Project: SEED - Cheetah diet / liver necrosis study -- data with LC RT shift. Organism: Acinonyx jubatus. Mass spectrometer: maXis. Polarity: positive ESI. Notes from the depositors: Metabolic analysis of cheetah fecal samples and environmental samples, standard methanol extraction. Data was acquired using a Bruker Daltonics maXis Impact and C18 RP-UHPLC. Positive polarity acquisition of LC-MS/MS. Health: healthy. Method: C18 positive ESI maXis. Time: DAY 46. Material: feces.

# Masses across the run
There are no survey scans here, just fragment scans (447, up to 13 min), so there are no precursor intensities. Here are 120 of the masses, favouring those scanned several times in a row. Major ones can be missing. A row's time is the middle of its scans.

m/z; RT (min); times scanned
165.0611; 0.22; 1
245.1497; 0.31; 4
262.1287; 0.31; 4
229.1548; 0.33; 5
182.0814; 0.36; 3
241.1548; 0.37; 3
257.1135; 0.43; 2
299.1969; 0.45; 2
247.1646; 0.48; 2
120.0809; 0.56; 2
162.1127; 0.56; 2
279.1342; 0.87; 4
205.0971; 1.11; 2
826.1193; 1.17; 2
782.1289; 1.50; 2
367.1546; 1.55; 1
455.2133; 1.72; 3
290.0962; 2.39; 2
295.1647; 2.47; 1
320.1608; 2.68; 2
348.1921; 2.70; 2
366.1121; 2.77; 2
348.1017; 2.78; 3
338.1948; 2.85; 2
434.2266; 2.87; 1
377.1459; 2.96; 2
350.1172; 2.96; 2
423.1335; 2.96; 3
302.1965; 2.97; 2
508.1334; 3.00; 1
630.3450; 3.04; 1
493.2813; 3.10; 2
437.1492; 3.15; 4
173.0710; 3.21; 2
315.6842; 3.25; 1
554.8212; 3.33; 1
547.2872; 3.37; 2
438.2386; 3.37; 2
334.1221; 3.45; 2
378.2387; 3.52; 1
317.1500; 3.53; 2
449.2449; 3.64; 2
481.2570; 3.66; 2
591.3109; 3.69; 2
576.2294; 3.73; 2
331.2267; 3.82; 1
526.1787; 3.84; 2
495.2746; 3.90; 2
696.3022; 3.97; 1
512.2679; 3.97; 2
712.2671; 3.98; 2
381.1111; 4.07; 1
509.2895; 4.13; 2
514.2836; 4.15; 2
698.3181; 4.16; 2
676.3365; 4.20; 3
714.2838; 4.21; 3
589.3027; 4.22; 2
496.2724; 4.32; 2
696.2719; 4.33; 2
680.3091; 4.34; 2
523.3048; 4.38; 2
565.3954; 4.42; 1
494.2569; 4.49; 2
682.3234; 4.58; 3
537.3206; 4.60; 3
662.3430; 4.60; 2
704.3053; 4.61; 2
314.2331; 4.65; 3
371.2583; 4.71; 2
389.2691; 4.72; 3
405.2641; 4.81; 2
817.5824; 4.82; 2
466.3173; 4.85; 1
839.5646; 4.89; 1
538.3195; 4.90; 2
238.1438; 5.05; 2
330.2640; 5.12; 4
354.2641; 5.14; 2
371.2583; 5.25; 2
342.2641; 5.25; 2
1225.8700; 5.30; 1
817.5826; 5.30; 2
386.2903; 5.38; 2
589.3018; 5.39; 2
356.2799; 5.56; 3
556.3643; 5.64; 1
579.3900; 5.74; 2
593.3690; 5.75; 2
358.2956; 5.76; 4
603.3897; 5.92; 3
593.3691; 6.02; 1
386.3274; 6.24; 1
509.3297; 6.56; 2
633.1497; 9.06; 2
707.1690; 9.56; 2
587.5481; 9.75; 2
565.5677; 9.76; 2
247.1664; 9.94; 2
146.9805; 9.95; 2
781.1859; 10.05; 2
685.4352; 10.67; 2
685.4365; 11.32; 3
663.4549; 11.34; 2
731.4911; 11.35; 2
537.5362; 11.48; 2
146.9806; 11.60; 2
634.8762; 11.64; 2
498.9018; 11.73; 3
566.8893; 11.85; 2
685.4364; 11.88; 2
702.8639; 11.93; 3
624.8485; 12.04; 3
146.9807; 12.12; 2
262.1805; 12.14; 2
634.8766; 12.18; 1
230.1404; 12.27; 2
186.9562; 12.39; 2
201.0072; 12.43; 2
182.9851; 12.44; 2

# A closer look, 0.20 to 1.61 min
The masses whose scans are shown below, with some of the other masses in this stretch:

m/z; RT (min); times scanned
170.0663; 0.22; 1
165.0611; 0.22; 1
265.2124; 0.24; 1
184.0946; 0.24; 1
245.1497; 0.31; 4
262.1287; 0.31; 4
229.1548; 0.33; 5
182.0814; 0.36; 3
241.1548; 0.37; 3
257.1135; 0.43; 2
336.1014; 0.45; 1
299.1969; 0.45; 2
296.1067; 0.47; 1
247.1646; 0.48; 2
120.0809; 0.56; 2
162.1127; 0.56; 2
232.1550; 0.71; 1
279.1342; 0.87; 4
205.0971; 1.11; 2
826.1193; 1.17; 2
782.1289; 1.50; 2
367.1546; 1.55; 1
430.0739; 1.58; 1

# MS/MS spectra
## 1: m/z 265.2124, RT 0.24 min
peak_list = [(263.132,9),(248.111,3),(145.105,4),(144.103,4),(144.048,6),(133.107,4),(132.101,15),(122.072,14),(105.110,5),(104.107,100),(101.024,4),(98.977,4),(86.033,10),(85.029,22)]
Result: Candidate ion formulas, none certain: C12H29N2O4+ 0.30. Small ions: 104.107 C5H14NO+.

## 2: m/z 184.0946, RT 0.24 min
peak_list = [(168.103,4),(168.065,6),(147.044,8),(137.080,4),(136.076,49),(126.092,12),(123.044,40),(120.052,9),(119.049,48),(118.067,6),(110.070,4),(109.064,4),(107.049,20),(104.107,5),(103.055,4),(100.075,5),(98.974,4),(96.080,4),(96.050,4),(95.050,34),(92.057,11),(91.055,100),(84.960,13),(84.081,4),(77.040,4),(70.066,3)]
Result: Ion formula C7H15NNaO3+; adduct and structure open. Another ion of the same compound would help confirm this.

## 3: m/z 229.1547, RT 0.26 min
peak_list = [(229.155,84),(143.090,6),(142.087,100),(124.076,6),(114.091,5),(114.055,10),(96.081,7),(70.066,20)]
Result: Tentatively Tmap, CC(C(=O)N1CCCC1C(=O)[O-])[N+](C)(C)C (C11H21N2O3, [M]+).
Ranked candidates:
- Tmap, CC(C(=O)N1CCCC1C(=O)[O-])[N+](C)(C)C as [M]+: 69%
- C[N+](C)(C)CCC(=O)N1CCCC1C(=O)O as [M]+ (in silico): 3%
- something else: 28%

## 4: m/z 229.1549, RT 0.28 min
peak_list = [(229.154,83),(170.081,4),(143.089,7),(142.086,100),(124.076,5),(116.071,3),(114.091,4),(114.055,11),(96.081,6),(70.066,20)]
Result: Tentatively Tmap, CC(C(=O)N1CCCC1C(=O)[O-])[N+](C)(C)C (C11H21N2O3, [M]+).
Ranked candidates:
- Tmap, CC(C(=O)N1CCCC1C(=O)[O-])[N+](C)(C)C as [M]+: 69%
- C[N+](C)(C)CCC(=O)N1CCCC1C(=O)O as [M]+ (in silico): 3%
- something else: 28%

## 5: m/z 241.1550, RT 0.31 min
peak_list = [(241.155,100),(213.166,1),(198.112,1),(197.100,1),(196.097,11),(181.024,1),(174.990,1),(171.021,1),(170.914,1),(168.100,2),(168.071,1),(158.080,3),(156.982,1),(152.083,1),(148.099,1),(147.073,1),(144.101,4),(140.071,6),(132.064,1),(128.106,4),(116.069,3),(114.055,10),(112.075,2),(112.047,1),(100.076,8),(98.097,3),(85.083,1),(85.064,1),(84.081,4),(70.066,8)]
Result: Tentative composition C12H21N2O3+.
Ranked candidates for C12H20N2O3 [M+H]+:
- NC1(CC(=O)N2CCCC2C(=O)O)CCCC1: 11%
- something else: 89%

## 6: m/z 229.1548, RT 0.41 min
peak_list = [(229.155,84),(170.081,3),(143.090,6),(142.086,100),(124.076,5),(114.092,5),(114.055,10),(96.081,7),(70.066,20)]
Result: Tentatively Tmap, CC(C(=O)N1CCCC1C(=O)[O-])[N+](C)(C)C (C11H21N2O3, [M]+).
Ranked candidates:
- Tmap, CC(C(=O)N1CCCC1C(=O)[O-])[N+](C)(C)C as [M]+: 69%
- C[N+](C)(C)CCC(=O)N1CCCC1C(=O)O as [M]+ (in silico): 3%
- something else: 28%

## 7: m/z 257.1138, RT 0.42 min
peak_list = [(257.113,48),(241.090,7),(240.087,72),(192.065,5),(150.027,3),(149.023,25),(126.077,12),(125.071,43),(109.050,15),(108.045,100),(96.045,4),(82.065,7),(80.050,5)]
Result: Tentatively 1-(beta-Ribofuranosyl)-1,4-dihydronicotinamide, NC(=O)C1=CN(C2OC(CO)C(O)C2O)C=CC1 (C11H16N2O5, [M+H]+).
Ranked candidates for C11H16N2O5 [M+H]+:
- 1-(beta-Ribofuranosyl)-1,4-dihydronicotinamide, NC(=O)C1=CN(C2OC(CO)C(O)C2O)C=CC1: 56%
- NC(=O)C1=CN(C2(O)COC(CO)C2O)C=CC1: 3%
- something else: 41%

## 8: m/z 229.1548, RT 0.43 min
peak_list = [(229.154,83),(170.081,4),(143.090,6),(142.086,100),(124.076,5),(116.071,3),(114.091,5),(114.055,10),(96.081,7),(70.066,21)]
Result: Tentatively Tmap, CC(C(=O)N1CCCC1C(=O)[O-])[N+](C)(C)C (C11H21N2O3, [M]+).
Ranked candidates:
- Tmap, CC(C(=O)N1CCCC1C(=O)[O-])[N+](C)(C)C as [M]+: 69%
- C[N+](C)(C)CCC(=O)N1CCCC1C(=O)O as [M]+ (in silico): 3%
- something else: 28%

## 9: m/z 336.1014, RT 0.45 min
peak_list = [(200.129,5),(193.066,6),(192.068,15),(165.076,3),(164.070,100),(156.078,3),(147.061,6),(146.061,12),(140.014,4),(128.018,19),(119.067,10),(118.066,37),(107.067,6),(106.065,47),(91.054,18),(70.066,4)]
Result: Ion C15H18N3O4S+, likely [M+H]+ of C15H17N3O4S; structure open.
Ranked candidates for C15H17N3O4S [M+H]+:
- Cc1csc(NC(=O)COC(=O)c2ccccc2NCCO)n1: 13%
- something else: 87%

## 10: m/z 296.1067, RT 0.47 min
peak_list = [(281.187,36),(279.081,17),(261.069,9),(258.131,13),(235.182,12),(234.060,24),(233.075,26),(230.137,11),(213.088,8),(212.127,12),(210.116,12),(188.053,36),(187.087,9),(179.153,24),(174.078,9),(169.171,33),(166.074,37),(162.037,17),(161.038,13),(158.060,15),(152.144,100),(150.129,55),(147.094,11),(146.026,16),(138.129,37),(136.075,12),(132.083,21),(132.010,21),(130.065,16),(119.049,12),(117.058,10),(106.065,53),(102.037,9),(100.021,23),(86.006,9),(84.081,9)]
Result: Losses from the precursor: NH3 to 279.081. Small ions: 152.144 C10H18N+, 130.065 C9H8N+, 106.065 C7H8N+, 84.081 C5H10N+.

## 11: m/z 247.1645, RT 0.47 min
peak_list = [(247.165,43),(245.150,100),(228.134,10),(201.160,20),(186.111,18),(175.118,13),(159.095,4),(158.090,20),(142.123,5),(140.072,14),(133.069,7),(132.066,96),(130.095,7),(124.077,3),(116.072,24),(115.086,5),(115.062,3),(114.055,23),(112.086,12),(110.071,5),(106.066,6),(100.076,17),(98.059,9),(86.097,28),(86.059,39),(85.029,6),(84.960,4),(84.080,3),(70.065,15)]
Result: Tentative composition C11H23N2O4+. Another ion of the same compound would help confirm this.

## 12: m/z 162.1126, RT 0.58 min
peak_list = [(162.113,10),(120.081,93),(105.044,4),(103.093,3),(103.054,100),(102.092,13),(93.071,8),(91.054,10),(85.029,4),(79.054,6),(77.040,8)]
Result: Losses from the precursor: C2H4O2 to 102.092. Small ions: 102.092 C5H12NO+.

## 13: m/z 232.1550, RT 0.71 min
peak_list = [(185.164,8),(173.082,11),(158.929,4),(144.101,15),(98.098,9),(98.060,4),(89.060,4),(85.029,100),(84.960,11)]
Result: acylcarnitine; CAR 4:0; C11H21NO4; [M+H]+.

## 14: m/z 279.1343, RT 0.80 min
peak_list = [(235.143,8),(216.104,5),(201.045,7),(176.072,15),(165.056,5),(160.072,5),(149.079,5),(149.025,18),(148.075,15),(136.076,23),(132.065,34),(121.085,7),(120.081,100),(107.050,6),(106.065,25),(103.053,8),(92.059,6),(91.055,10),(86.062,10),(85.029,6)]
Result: Tentative composition C14H19N2O4+. Likely class: Carboxylic acids and derivatives.
Ranked candidates for C14H18N2O4 [M+H]+:
- NC(Cc1ccccc1)C(=O)N1CC(O)CC1C(=O)O: 28%
- something else: 72%

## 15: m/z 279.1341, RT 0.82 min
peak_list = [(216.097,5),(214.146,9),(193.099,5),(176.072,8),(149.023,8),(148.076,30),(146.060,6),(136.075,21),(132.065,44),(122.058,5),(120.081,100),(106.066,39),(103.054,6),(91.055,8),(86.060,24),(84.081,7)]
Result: Tentative composition C14H19N2O4+.
Ranked candidates for C14H18N2O4 [M+H]+:
- NC(Cc1ccccc1)C(=O)N1CC(O)CC1C(=O)O: 29%
- something else: 71%

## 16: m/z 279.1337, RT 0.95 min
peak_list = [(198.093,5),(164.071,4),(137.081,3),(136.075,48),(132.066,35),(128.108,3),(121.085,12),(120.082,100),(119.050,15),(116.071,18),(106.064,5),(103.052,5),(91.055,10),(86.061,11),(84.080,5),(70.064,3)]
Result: Fragment formulas: 136.075 C8H10NO+, 132.066 C5H10NO3+, 120.082 C8H10N+. Likely tyrosyl-proline, NC(Cc1ccc(O)cc1)C(=O)N1CCCC1C(=O)O or a close isomer (C14H18N2O4, [M+H]+). Likely class: Carboxylic acids and derivatives.
Ranked candidates for C14H18N2O4 [M+H]+:
- tyrosyl-proline, NC(Cc1ccc(O)cc1)C(=O)N1CCCC1C(=O)O: 33%
- NC(Cc1ccccc1)C(=O)N1CC(O)CC1C(=O)O: 4%
- something else: 63%

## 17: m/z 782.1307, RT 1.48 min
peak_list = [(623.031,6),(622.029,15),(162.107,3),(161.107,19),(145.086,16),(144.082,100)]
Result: Small ions: 161.107 C10H13N2+, 144.082 C10H10N+.

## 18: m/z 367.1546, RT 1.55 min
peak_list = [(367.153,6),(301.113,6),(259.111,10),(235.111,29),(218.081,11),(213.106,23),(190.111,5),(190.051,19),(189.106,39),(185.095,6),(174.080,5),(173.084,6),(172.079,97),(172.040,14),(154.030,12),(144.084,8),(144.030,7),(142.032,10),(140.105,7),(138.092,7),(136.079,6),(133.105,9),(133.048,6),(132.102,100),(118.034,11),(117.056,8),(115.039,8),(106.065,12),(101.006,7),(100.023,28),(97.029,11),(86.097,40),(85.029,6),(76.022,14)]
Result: Small ions: 144.030 C5H6NO4+, 132.102 C6H14NO2+, 115.039 C5H7O3+, 106.065 C7H8N+, 97.029 C5H5O2+.

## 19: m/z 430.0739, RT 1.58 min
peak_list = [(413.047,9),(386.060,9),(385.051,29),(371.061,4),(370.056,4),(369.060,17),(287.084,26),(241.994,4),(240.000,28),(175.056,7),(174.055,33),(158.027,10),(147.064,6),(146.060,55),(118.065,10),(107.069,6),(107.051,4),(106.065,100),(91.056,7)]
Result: Fragments: 174.055 C10H8NO2+, 146.060 C9H8NO+, 106.065 C7H8N+. Tentative composition C16H20N3O7S2+.

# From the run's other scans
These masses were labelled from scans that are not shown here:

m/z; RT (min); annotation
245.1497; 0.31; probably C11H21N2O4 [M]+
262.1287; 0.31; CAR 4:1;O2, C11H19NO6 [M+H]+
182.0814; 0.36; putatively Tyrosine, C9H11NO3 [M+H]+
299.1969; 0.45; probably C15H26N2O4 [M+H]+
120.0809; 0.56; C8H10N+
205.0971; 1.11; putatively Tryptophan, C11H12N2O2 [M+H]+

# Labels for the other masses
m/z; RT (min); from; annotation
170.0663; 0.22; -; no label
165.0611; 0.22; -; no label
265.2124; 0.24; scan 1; no label
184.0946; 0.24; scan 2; probably C7H15NNaO3+
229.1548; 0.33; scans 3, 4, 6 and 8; tentatively Tmap, C11H21N2O3 [M]+
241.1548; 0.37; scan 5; tentatively C12H21N2O3+
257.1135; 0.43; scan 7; tentatively 1-(beta-Ribofuranosyl)-1,4-dihydronicotinamide, C11H16N2O5 [M+H]+
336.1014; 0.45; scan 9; probably C15H17N3O4S [M+H]+
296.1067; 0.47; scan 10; no label
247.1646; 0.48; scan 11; tentatively C11H23N2O4+
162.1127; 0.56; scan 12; no label
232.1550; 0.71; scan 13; CAR 4:0, C11H21NO4 [M+H]+
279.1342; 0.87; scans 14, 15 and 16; likely tyrosyl-proline or an isomer, C14H18N2O4 [M+H]+
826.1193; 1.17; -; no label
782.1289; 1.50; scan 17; no label
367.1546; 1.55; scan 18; no label
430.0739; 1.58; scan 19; tentatively C16H20N3O7S2+